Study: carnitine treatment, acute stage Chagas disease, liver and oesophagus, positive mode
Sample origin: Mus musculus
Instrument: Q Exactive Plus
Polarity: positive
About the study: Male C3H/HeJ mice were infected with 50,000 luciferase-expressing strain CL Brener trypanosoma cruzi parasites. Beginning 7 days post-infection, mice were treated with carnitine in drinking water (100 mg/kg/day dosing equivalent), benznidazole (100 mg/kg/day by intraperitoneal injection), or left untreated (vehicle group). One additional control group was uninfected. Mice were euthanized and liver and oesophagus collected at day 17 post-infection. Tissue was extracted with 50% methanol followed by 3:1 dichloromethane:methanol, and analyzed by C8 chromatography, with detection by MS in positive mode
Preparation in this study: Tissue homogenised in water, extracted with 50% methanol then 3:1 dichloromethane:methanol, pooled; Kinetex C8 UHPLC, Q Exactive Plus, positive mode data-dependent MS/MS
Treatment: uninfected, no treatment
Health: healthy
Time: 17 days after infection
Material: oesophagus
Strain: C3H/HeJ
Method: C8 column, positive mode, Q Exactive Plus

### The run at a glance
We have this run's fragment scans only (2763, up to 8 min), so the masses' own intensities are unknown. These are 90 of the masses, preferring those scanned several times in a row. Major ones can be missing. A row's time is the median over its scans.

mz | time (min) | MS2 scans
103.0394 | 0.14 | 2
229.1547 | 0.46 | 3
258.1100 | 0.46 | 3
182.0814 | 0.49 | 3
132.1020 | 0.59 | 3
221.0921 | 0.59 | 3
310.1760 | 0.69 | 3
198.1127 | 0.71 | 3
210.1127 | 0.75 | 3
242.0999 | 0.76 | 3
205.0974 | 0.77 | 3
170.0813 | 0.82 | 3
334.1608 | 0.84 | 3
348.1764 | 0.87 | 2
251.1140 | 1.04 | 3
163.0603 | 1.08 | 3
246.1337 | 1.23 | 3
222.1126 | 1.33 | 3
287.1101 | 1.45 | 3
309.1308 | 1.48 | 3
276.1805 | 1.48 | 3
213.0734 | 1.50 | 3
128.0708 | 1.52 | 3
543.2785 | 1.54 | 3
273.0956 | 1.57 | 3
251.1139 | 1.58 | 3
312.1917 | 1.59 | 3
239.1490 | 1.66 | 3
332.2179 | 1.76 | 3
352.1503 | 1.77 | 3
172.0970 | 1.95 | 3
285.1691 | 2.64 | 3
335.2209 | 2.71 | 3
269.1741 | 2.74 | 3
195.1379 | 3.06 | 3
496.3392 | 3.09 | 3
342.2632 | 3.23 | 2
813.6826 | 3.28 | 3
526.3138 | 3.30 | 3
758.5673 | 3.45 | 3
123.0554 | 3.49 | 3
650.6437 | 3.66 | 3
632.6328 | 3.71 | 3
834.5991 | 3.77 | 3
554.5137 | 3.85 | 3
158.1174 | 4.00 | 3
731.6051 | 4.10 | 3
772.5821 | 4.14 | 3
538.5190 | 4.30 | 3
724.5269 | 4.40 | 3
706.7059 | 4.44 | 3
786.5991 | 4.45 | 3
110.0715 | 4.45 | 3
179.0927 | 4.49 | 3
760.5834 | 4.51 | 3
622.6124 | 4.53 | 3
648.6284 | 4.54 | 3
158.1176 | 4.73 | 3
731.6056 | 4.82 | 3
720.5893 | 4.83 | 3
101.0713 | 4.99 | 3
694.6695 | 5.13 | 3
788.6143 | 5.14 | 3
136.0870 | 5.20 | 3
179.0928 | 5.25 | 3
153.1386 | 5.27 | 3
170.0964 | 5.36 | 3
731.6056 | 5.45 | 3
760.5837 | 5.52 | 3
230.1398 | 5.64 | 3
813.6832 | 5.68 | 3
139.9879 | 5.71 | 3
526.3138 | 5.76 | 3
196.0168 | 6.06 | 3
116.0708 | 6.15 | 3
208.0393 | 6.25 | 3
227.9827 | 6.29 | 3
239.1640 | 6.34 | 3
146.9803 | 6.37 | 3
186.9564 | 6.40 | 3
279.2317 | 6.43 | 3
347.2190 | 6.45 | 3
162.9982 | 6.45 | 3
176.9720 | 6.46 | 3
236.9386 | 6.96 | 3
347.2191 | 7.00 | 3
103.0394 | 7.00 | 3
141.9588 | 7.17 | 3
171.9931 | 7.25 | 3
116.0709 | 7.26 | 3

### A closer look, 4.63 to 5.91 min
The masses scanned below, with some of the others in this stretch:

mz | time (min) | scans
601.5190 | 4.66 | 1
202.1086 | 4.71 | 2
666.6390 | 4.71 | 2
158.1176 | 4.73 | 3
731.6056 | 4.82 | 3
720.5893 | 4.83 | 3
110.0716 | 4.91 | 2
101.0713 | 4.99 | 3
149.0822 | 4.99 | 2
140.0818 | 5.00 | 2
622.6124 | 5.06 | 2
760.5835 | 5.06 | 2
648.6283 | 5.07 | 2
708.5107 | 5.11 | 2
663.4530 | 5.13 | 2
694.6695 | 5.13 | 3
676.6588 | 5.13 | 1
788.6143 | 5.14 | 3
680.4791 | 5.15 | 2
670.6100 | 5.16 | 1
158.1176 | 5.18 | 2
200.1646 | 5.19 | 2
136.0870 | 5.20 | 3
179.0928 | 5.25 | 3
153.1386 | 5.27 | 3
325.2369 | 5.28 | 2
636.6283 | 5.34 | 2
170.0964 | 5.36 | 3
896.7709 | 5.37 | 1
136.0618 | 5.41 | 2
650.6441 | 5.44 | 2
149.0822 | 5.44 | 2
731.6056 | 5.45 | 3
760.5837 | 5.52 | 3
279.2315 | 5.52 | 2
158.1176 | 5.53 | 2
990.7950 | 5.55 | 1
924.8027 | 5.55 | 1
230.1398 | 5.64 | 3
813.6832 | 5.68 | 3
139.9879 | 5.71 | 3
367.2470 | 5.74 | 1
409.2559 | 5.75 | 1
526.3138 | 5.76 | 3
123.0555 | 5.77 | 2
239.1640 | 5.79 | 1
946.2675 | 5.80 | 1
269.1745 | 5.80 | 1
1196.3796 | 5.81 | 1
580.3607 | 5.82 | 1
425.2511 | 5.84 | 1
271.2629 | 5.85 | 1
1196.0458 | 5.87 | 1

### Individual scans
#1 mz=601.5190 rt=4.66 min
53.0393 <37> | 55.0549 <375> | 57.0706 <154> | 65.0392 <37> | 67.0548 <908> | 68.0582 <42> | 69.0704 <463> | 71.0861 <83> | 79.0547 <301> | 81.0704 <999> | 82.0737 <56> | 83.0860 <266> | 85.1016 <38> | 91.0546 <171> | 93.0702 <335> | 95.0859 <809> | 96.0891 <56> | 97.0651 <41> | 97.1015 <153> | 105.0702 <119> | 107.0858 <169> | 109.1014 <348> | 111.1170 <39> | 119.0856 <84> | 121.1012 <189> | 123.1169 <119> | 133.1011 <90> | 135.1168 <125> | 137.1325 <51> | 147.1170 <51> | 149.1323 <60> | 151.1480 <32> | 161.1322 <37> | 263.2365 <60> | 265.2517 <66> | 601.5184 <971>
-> Composition C39H69O4+; not identified further.
Peak formulas, by exact mass:
- m/z 601.5184 C39H69O4+ precursor
- m/z 263.2365 C18H31O+
- m/z 149.1323 C11H17+
- m/z 147.1170 C11H15+
- m/z 137.1325 C10H17+
- m/z 135.1168 C10H15+
- m/z 133.1011 C10H13+
- m/z 123.1169 C9H15+
- m/z 119.0856 C9H11+
- m/z 109.1014 C8H13+
- m/z 107.0858 C8H11+
- m/z 105.0702 C8H9+
- m/z 97.1015 C7H13+
- m/z 97.0651 C6H9O+
- m/z 95.0859 C7H11+
- m/z 93.0702 C7H9+
- m/z 91.0546 C7H7+
- m/z 83.0860 C6H11+
- m/z 81.0704 C6H9+
- m/z 79.0547 C6H7+
- m/z 71.0861 C5H11+
- m/z 69.0704 C5H9+
- m/z 67.0548 C5H7+
- m/z 57.0706 C4H9+
- m/z 55.0549 C4H7+

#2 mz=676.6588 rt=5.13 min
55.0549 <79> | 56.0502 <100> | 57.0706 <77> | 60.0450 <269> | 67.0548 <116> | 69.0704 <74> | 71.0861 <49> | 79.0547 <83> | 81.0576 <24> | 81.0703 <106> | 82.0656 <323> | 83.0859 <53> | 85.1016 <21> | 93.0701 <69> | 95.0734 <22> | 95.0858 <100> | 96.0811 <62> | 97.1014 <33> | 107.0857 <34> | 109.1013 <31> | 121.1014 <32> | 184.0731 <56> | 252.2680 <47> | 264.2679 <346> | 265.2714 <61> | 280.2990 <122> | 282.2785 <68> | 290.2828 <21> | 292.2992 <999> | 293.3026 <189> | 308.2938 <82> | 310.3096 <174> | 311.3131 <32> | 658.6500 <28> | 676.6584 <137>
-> Level 3: Cer 44:2;O2 | C44H85NO3 | [M+H]+. Only the total of carbons and double bonds is known.
Peak formulas, by exact mass:
- m/z 676.6584 C44H86NO3+ precursor
- m/z 282.2785 C18H36NO+
- m/z 96.0811 C6H10N+
- m/z 95.0858 C7H11+
- m/z 93.0701 C7H9+
- m/z 83.0859 C6H11+
- m/z 82.0656 C5H8N+
- m/z 81.0703 C6H9+
- m/z 79.0547 C6H7+
- m/z 71.0861 C5H11+
- m/z 69.0704 C5H9+
- m/z 67.0548 C5H7+
- m/z 60.0450 C2H6NO+
- m/z 57.0706 C4H9+
- m/z 56.0502 C3H6N+
- m/z 55.0549 C4H7+

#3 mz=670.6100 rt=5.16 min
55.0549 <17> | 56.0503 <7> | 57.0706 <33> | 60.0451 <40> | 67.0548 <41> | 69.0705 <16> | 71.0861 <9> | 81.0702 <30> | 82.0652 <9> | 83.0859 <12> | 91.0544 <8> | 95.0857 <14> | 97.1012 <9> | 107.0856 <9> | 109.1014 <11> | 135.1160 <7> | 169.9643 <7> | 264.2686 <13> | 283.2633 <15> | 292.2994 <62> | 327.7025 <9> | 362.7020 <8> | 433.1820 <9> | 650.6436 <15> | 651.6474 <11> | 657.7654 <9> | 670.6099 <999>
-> [M+Na]+ of Cer 42:2;O2, C42H81NO3. This ion alone may not settle the call.
Peak formulas, by exact mass:
- m/z 670.6099 C42H81NNaO3+ precursor
- m/z 283.2633 C18H35O2+
- m/z 264.2686 C18H34N+
- m/z 109.1014 C8H13+
- m/z 107.0856 C8H11+
- m/z 97.1012 C7H13+
- m/z 95.0857 C7H11+
- m/z 91.0544 C7H7+
- m/z 83.0859 C6H11+
- m/z 82.0652 C5H8N+
- m/z 81.0702 C6H9+
- m/z 71.0861 C5H11+
- m/z 69.0705 C5H9+
- m/z 67.0548 C5H7+
- m/z 60.0451 C2H6NO+
- m/z 57.0706 C4H9+
- m/z 56.0503 C3H6N+
- m/z 55.0549 C4H7+

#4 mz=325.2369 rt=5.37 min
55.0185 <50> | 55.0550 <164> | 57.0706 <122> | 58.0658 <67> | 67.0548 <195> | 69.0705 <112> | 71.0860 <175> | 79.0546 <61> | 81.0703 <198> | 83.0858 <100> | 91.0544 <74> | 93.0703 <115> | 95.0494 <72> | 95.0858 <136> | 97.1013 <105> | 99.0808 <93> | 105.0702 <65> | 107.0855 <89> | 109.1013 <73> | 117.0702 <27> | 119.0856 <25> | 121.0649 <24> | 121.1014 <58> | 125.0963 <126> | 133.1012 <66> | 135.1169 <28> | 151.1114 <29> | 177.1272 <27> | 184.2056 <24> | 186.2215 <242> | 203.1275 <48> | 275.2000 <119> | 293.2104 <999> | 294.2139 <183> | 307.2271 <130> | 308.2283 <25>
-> Likely formula C19H32O4 ([M+H]+, ion C19H33O4+).
Peak formulas, by exact mass:
- m/z 307.2271 C19H31O3+ (H2O lost)
- m/z 293.2104 C18H29O3+ (CH4O lost)
- m/z 275.2000 C18H27O2+
- m/z 203.1275 C10H19O4+
- m/z 133.1012 C10H13+
- m/z 125.0963 C8H13O+
- m/z 109.1013 C8H13+
- m/z 107.0855 C8H11+
- m/z 105.0702 C8H9+
- m/z 99.0808 C6H11O+
- m/z 97.1013 C7H13+
- m/z 95.0858 C7H11+
- m/z 95.0494 C6H7O+
- m/z 93.0703 C7H9+
- m/z 91.0544 C7H7+
- m/z 83.0858 C6H11+
- m/z 81.0703 C6H9+
- m/z 79.0546 C6H7+
- m/z 71.0860 C5H11+
- m/z 69.0705 C5H9+
- m/z 67.0548 C5H7+
- m/z 57.0706 C4H9+
- m/z 55.0550 C4H7+
- m/z 55.0185 C3H3O+

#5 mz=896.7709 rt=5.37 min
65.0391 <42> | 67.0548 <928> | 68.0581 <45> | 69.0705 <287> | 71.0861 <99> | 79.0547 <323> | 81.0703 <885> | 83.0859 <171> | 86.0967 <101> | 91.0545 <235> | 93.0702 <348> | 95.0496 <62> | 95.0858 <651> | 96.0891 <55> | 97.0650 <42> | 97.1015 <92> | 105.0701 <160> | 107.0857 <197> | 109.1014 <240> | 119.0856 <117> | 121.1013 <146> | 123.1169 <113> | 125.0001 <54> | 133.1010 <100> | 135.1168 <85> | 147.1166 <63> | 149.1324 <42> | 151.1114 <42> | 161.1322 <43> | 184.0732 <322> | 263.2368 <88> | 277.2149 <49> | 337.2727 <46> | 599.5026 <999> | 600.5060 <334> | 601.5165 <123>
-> Precursor ion composition C57H102NO6+; no structure assigned.
Peak formulas, by exact mass:
- m/z 599.5026 C39H67O4+
- m/z 263.2368 C18H31O+
- m/z 161.1322 C12H17+
- m/z 151.1114 C10H15O+
- m/z 149.1324 C11H17+
- m/z 147.1166 C11H15+
- m/z 135.1168 C10H15+
- m/z 133.1010 C10H13+
- m/z 123.1169 C9H15+
- m/z 119.0856 C9H11+
- m/z 109.1014 C8H13+
- m/z 107.0857 C8H11+
- m/z 105.0701 C8H9+
- m/z 97.1015 C7H13+
- m/z 97.0650 C6H9O+
- m/z 95.0858 C7H11+
- m/z 95.0496 C6H7O+
- m/z 93.0702 C7H9+
- m/z 91.0545 C7H7+
- m/z 86.0967 C5H12N+
- m/z 83.0859 C6H11+
- m/z 81.0703 C6H9+
- m/z 79.0547 C6H7+
- m/z 71.0861 C5H11+
- m/z 69.0705 C5H9+
- m/z 67.0548 C5H7+
- m/z 65.0391 C5H5+

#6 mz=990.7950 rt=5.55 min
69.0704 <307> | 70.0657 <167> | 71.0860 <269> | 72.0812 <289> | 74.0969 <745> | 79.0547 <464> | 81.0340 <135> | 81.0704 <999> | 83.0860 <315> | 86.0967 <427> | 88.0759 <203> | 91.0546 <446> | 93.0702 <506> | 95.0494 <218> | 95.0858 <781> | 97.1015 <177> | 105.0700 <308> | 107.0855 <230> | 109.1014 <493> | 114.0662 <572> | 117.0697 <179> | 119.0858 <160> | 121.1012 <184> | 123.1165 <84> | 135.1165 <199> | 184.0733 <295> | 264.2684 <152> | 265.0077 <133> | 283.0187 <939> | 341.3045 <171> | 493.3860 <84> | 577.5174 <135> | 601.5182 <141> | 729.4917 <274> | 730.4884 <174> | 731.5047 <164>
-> Fragments with one fitting formula: 135.1165 C10H15+, 123.1165 C9H15+, 119.0858 C9H11+, 117.0697 C9H9+, 114.0662 C4H8N3O+, 109.1014 C8H13+, 107.0855 C8H11+, 105.0700 C8H9+, 97.1015 C7H13+, 95.0858 C7H11+, 95.0494 C6H7O+, 93.0702 C7H9+, 91.0546 C7H7+, 88.0759 C4H10NO+, 86.0967 C5H12N+, 83.0860 C6H11+, 81.0704 C6H9+, 81.0340 C5H5O+, 79.0547 C6H7+, 74.0969 C4H12N+, 72.0812 C4H10N+, 71.0860 C5H11+, 70.0657 C4H8N+, 69.0704 C5H9+. Commonly read as 91.0546 (benzyl or tropylium), 70.0657 (proline immonium), though other structures fit. Formula: undetermined. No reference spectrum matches.

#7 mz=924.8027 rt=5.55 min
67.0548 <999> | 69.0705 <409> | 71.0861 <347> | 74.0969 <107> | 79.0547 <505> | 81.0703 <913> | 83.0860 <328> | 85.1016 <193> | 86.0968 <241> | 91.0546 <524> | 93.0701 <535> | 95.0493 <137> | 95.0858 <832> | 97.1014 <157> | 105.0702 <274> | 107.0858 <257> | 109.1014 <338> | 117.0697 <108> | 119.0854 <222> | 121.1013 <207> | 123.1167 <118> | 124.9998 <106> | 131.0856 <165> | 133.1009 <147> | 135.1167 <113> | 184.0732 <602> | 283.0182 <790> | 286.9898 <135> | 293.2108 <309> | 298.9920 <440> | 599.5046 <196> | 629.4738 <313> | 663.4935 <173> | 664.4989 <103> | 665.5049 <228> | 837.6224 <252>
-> Fragments with one fitting formula: 135.1167 C10H15+, 133.1009 C10H13+, 131.0856 C10H11+, 123.1167 C9H15+, 119.0854 C9H11+, 117.0697 C9H9+, 109.1014 C8H13+, 107.0858 C8H11+, 105.0702 C8H9+, 97.1014 C7H13+, 95.0858 C7H11+, 95.0493 C6H7O+, 93.0701 C7H9+, 91.0546 C7H7+, 86.0968 C5H12N+, 85.1016 C6H13+, 83.0860 C6H11+, 81.0703 C6H9+, 79.0547 C6H7+, 74.0969 C4H12N+, 71.0861 C5H11+, 69.0705 C5H9+, 67.0548 C5H7+. Commonly read as 91.0546 (benzyl or tropylium), though other structures fit. Formula: undetermined. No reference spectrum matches.

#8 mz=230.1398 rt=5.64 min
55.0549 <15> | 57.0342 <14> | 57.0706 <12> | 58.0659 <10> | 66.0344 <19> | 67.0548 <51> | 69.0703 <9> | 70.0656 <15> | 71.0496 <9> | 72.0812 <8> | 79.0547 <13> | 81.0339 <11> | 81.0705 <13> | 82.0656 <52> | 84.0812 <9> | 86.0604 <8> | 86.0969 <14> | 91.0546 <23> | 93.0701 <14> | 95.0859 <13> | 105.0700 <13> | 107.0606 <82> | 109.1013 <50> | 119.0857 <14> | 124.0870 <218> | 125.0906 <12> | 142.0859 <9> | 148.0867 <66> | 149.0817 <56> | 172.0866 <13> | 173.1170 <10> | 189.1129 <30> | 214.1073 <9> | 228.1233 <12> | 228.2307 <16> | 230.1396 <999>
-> Composition C12H16N5+; not identified further. Class: Diazines.
Peak formulas, by exact mass:
- m/z 230.1396 C12H16N5+ precursor
- m/z 189.1129 C10H13N4+ (C2H3N lost)
- m/z 172.0866 C10H10N3+ (C2H6N2 lost)
- m/z 149.0817 C7H9N4+ (C5H7N lost)
- m/z 148.0867 C8H10N3+ (C4H6N2 lost)
- m/z 124.0870 C6H10N3+
- m/z 119.0857 C9H11+
- m/z 109.1013 C8H13+
- m/z 107.0606 C6H7N2+
- m/z 105.0700 C8H9+
- m/z 95.0859 C7H11+
- m/z 93.0701 C7H9+
- m/z 91.0546 C7H7+
- m/z 86.0969 C5H12N+
- m/z 84.0812 C5H10N+
- m/z 82.0656 C5H8N+
- m/z 81.0705 C6H9+
- m/z 79.0547 C6H7+
- m/z 70.0656 C4H8N+
- m/z 69.0703 C5H9+
- m/z 67.0548 C5H7+
- m/z 66.0344 C4H4N+
- m/z 58.0659 C3H8N+
- m/z 57.0706 C4H9+
- m/z 55.0549 C4H7+

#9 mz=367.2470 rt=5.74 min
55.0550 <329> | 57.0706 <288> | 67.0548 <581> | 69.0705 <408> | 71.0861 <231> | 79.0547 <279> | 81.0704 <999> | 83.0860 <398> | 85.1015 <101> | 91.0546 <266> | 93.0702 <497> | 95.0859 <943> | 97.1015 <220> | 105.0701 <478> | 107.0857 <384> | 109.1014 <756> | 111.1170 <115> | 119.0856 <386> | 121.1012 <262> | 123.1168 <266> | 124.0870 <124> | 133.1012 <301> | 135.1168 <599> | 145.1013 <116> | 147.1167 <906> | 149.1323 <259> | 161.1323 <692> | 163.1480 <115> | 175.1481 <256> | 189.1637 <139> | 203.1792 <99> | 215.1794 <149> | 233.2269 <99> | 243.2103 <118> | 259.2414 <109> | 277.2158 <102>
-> Tentative composition C19H36NaO5+. This ion alone may not settle the call.
Peak formulas, by exact mass:
- m/z 277.2158 C18H29O2+
- m/z 243.2103 C18H27+
- m/z 233.2269 C17H29+
- m/z 215.1794 C16H23+
- m/z 189.1637 C14H21+
- m/z 175.1481 C13H19+
- m/z 163.1480 C12H19+
- m/z 161.1323 C12H17+
- m/z 149.1323 C11H17+
- m/z 147.1167 C11H15+
- m/z 145.1013 C11H13+
- m/z 135.1168 C10H15+
- m/z 133.1012 C10H13+
- m/z 123.1168 C9H15+
- m/z 119.0856 C9H11+
- m/z 111.1170 C8H15+
- m/z 109.1014 C8H13+
- m/z 107.0857 C8H11+
- m/z 105.0701 C8H9+
- m/z 97.1015 C7H13+
- m/z 95.0859 C7H11+
- m/z 93.0702 C7H9+
- m/z 91.0546 C7H7+
- m/z 85.1015 C6H13+
- m/z 83.0860 C6H11+
- m/z 81.0704 C6H9+
- m/z 79.0547 C6H7+
- m/z 71.0861 C5H11+
- m/z 69.0705 C5H9+
- m/z 67.0548 C5H7+
- m/z 57.0706 C4H9+
- m/z 55.0550 C4H7+

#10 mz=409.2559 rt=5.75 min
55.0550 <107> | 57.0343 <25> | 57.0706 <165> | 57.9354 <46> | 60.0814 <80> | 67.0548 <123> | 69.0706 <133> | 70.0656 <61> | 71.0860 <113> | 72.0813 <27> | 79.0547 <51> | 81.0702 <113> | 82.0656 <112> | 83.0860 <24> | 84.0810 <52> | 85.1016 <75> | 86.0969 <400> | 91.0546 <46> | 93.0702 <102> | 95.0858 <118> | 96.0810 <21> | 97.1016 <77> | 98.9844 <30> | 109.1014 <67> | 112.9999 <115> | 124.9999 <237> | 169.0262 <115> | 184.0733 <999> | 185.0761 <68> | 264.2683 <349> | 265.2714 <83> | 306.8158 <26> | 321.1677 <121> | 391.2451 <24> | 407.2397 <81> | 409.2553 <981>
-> Fragments with one fitting formula: 109.1014 C8H13+, 97.1016 C7H13+, 95.0858 C7H11+, 93.0702 C7H9+, 86.0969 C5H12N+, 85.1016 C6H13+, 84.0810 C5H10N+, 82.0656 C5H8N+, 81.0702 C6H9+, 79.0547 C6H7+, 71.0860 C5H11+, 70.0656 C4H8N+, 69.0706 C5H9+, 67.0548 C5H7+, 60.0814 C3H10N+, 57.0706 C4H9+, 55.0550 C4H7+. Formula: undetermined. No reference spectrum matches.

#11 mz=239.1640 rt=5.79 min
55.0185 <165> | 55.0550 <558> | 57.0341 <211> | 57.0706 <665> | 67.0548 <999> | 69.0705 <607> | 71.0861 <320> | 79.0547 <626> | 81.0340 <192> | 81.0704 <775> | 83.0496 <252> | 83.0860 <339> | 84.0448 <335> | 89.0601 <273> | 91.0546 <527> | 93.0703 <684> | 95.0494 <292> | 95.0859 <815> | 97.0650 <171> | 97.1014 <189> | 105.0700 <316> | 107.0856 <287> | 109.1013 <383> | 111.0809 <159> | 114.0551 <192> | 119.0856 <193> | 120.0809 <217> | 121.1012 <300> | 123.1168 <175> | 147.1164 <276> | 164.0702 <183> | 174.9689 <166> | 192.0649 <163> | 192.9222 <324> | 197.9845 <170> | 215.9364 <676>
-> Fragments with one fitting formula: 147.1164 C11H15+, 123.1168 C9H15+, 119.0856 C9H11+, 111.0809 C7H11O+, 109.1013 C8H13+, 107.0856 C8H11+, 105.0700 C8H9+, 97.1014 C7H13+, 97.0650 C6H9O+, 95.0859 C7H11+, 95.0494 C6H7O+, 93.0703 C7H9+, 91.0546 C7H7+, 89.0601 C4H9O2+, 83.0860 C6H11+, 83.0496 C5H7O+, 81.0704 C6H9+, 81.0340 C5H5O+, 79.0547 C6H7+, 71.0861 C5H11+, 69.0705 C5H9+, 67.0548 C5H7+, 57.0706 C4H9+, 57.0341 C3H5O+, 55.0550 C4H7+, 55.0185 C3H3O+. Commonly read as 91.0546 (benzyl or tropylium), 89.0601 (polyethylene glycol unit), though other structures fit. Formula: undetermined. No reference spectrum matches.

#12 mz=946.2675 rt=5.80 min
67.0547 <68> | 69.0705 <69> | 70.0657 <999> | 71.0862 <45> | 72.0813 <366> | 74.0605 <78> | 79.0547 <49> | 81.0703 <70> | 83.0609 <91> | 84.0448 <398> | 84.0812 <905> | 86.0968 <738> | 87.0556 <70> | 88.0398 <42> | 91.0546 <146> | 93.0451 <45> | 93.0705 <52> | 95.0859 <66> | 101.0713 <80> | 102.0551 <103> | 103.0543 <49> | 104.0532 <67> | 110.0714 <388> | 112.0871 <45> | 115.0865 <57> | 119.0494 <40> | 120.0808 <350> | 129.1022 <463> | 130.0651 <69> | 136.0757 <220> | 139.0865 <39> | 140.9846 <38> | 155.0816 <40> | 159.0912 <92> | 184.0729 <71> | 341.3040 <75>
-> Fragments with one fitting formula: 130.0651 C9H8N+, 120.0808 C8H10N+, 115.0865 C5H11N2O+, 110.0714 C5H8N3+, 102.0551 C4H8NO2+, 101.0713 C4H9N2O+, 95.0859 C7H11+, 93.0705 C7H9+, 91.0546 C7H7+, 87.0556 C3H7N2O+, 86.0968 C5H12N+, 84.0812 C5H10N+, 84.0448 C4H6NO+, 83.0609 C4H7N2+, 81.0703 C6H9+, 74.0605 C3H8NO+, 72.0813 C4H10N+, 70.0657 C4H8N+, 69.0705 C5H9+, 67.0547 C5H7+. Commonly read as 120.0808 (phenylalanine immonium), 110.0714 (histidine immonium), 84.0812 (lysine or pipecolate immonium), though other structures fit. Formula: undetermined. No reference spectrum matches.

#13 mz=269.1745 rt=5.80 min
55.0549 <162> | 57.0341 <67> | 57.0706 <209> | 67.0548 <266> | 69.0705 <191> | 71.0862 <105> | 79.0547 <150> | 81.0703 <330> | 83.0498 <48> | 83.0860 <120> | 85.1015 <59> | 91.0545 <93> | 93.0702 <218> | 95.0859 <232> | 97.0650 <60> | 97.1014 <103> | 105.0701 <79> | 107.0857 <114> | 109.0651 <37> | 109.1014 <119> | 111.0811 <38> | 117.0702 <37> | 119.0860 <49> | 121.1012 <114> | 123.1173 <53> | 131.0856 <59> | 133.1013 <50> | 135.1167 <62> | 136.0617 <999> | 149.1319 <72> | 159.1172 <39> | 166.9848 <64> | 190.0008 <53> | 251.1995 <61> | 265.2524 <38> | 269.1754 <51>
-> Composition C15H25O4+; not identified further.
Peak formulas, by exact mass:
- m/z 269.1754 C15H25O4+ precursor
- m/z 149.1319 C11H17+
- m/z 135.1167 C10H15+
- m/z 133.1013 C10H13+
- m/z 131.0856 C10H11+
- m/z 123.1173 C9H15+
- m/z 119.0860 C9H11+
- m/z 109.1014 C8H13+
- m/z 107.0857 C8H11+
- m/z 105.0701 C8H9+
- m/z 97.1014 C7H13+
- m/z 97.0650 C6H9O+
- m/z 95.0859 C7H11+
- m/z 93.0702 C7H9+
- m/z 91.0545 C7H7+
- m/z 85.1015 C6H13+
- m/z 83.0860 C6H11+
- m/z 83.0498 C5H7O+
- m/z 81.0703 C6H9+
- m/z 79.0547 C6H7+
- m/z 71.0862 C5H11+
- m/z 69.0705 C5H9+
- m/z 67.0548 C5H7+
- m/z 57.0706 C4H9+
- m/z 57.0341 C3H5O+
- m/z 55.0549 C4H7+

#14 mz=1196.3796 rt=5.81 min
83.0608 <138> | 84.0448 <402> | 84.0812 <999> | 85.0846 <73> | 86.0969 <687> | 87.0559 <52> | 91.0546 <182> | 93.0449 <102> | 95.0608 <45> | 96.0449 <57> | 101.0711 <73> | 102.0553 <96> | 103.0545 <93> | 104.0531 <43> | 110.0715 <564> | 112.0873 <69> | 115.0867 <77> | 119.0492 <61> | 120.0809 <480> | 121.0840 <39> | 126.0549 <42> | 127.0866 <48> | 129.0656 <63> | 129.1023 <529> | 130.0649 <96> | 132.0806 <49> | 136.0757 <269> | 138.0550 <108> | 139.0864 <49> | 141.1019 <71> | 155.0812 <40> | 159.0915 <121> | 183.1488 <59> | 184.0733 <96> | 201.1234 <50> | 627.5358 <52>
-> Fragments with one fitting formula: 159.0915 C10H11N2+, 130.0649 C9H8N+, 129.0656 C5H9N2O2+, 120.0809 C8H10N+, 115.0867 C5H11N2O+, 112.0873 C5H10N3+, 110.0715 C5H8N3+, 103.0545 C8H7+, 102.0553 C4H8NO2+, 101.0711 C4H9N2O+, 96.0449 C5H6NO+, 93.0449 C5H5N2+, 91.0546 C7H7+, 87.0559 C3H7N2O+, 86.0969 C5H12N+, 84.0812 C5H10N+, 84.0448 C4H6NO+, 83.0608 C4H7N2+. Commonly read as 120.0809 (phenylalanine immonium), 110.0715 (histidine immonium), 91.0546 (benzyl or tropylium), though other structures fit. Formula: undetermined. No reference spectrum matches.

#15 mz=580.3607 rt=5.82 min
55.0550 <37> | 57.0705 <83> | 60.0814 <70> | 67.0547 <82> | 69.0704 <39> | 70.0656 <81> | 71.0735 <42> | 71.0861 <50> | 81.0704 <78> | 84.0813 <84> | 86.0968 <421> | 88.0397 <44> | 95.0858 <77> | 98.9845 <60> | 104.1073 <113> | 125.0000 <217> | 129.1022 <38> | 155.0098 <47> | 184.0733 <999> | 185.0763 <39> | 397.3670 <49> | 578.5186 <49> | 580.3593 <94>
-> Likely formula C28H54NO9P ([M+H]+, ion C28H55NO9P+).
Peak formulas, by exact mass:
- m/z 580.3593 C28H55NO9P+ precursor
- m/z 397.3670 C25H49O3+
- m/z 184.0733 C5H15NO4P+
- m/z 155.0098 C3H8O5P+
- m/z 125.0000 C2H6O4P+
- m/z 104.1073 C5H14NO+
- m/z 98.9845 H4O4P+
- m/z 95.0858 C7H11+
- m/z 88.0397 C3H6NO2+
- m/z 86.0968 C5H12N+
- m/z 84.0813 C5H10N+
- m/z 81.0704 C6H9+
- m/z 71.0861 C5H11+
- m/z 70.0656 C4H8N+
- m/z 67.0547 C5H7+
- m/z 60.0814 C3H10N+
- m/z 57.0705 C4H9+

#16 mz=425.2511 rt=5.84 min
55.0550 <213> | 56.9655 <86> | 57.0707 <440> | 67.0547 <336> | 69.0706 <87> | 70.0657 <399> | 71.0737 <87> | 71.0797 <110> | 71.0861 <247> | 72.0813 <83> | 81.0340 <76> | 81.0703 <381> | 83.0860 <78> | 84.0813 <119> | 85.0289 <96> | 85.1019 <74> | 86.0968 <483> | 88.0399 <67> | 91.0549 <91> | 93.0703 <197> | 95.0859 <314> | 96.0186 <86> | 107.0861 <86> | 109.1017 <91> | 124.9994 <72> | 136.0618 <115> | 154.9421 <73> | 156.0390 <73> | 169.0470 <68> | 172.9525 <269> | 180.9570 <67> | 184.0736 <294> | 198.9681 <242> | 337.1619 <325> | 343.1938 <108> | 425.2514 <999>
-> Fragments with one fitting formula: 109.1017 C8H13+, 107.0861 C8H11+, 95.0859 C7H11+, 93.0703 C7H9+, 91.0549 C7H7+, 88.0399 C3H6NO2+, 86.0968 C5H12N+, 85.1019 C6H13+, 85.0289 C4H5O2+, 84.0813 C5H10N+, 83.0860 C6H11+, 81.0703 C6H9+, 81.0340 C5H5O+, 72.0813 C4H10N+, 71.0861 C5H11+, 70.0657 C4H8N+, 69.0706 C5H9+, 67.0547 C5H7+, 57.0707 C4H9+, 55.0550 C4H7+. Commonly read as 91.0549 (benzyl or tropylium), 84.0813 (lysine or pipecolate immonium), 70.0657 (proline immonium), though other structures fit. Formula: undetermined. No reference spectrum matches.

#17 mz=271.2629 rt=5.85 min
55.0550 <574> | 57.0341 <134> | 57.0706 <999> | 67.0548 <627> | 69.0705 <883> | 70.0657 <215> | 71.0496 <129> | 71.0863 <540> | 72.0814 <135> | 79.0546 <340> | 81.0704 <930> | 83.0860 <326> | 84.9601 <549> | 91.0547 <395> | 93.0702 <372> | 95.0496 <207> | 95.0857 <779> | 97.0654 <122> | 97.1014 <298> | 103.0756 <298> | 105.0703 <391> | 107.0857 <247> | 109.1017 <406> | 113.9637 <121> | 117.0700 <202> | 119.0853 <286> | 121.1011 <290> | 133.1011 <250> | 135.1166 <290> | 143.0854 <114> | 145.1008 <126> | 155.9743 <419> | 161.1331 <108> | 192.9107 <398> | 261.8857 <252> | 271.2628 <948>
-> Fragments with one fitting formula: 103.0756 C5H11O2+, 97.1014 C7H13+, 83.0860 C6H11+, 71.0863 C5H11+, 71.0496 C4H7O+, 70.0657 C4H8N+, 69.0705 C5H9+, 67.0548 C5H7+, 57.0706 C4H9+, 57.0341 C3H5O+, 55.0550 C4H7+. Commonly read as 70.0657 (proline immonium), though other structures fit. Formula: undetermined. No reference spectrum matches.

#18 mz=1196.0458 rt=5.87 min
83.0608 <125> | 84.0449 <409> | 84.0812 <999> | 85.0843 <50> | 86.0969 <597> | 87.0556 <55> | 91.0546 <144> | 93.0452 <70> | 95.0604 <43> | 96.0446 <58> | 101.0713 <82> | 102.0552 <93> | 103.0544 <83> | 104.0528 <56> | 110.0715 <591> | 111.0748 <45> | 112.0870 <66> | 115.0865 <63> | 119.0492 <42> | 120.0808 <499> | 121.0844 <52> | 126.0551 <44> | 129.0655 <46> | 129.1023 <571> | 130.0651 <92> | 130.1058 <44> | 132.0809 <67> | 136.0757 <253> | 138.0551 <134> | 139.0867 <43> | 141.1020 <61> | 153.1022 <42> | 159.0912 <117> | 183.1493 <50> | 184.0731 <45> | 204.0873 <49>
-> Fragments with one fitting formula: 132.0809 C9H10N+, 130.0651 C9H8N+, 120.0808 C8H10N+, 115.0865 C5H11N2O+, 112.0870 C5H10N3+, 110.0715 C5H8N3+, 103.0544 C8H7+, 102.0552 C4H8NO2+, 101.0713 C4H9N2O+, 96.0446 C5H6NO+, 93.0452 C5H5N2+, 91.0546 C7H7+, 87.0556 C3H7N2O+, 86.0969 C5H12N+, 84.0812 C5H10N+, 84.0449 C4H6NO+, 83.0608 C4H7N2+. Commonly read as 120.0808 (phenylalanine immonium), 110.0715 (histidine immonium), 84.0812 (lysine or pipecolate immonium), though other structures fit. Formula: undetermined. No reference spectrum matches.

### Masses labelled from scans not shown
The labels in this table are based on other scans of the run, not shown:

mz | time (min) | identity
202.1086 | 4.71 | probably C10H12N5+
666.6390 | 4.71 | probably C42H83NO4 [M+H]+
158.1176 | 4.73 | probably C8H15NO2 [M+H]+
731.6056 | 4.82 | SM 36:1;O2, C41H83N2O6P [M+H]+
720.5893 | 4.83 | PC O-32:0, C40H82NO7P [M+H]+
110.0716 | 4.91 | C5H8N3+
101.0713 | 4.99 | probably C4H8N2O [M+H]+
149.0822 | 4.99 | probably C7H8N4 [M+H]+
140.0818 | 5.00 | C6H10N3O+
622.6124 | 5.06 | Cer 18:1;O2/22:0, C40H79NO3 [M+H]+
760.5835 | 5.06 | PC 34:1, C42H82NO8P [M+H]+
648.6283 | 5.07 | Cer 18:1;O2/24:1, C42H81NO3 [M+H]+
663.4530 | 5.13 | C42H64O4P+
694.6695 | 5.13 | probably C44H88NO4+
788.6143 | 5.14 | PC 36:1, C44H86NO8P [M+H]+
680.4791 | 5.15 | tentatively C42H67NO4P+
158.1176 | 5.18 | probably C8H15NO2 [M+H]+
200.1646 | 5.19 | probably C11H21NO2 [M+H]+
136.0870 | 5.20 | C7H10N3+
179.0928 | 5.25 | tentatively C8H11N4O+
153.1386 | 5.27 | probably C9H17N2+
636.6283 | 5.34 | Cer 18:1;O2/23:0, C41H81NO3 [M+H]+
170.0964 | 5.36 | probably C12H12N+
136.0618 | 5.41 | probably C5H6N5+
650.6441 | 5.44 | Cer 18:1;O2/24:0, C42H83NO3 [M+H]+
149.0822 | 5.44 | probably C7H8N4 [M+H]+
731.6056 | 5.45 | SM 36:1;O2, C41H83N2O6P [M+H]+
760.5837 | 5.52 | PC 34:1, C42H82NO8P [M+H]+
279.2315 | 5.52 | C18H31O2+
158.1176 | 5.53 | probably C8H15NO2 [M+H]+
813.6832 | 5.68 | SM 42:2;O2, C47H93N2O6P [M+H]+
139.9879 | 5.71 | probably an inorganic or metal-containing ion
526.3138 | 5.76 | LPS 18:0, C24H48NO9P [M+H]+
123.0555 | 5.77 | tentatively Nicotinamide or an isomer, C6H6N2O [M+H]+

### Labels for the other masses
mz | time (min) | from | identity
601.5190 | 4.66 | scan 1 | C39H69O4+
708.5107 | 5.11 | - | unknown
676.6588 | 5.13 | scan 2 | Cer 44:2;O2, C44H85NO3 [M+H]+
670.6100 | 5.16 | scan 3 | likely Cer 42:2;O2, C42H81NO3 [M+Na]+
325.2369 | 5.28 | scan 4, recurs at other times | probably C19H32O4 [M+H]+ (perhaps background, or a peak's tail)
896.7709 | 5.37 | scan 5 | C57H102NO6+
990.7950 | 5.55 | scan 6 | unknown
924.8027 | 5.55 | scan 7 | unknown
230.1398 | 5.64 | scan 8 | C12H16N5+
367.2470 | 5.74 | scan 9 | tentatively C19H36NaO5+
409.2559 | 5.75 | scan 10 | unknown
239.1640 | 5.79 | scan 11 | unknown
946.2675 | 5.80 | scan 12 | unknown
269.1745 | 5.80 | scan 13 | C15H25O4+
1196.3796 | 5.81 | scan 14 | unknown
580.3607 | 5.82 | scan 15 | probably C28H54NO9P [M+H]+
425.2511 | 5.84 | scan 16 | unknown
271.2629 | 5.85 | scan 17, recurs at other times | unknown (perhaps background, or a peak's tail)
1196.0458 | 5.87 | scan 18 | unknown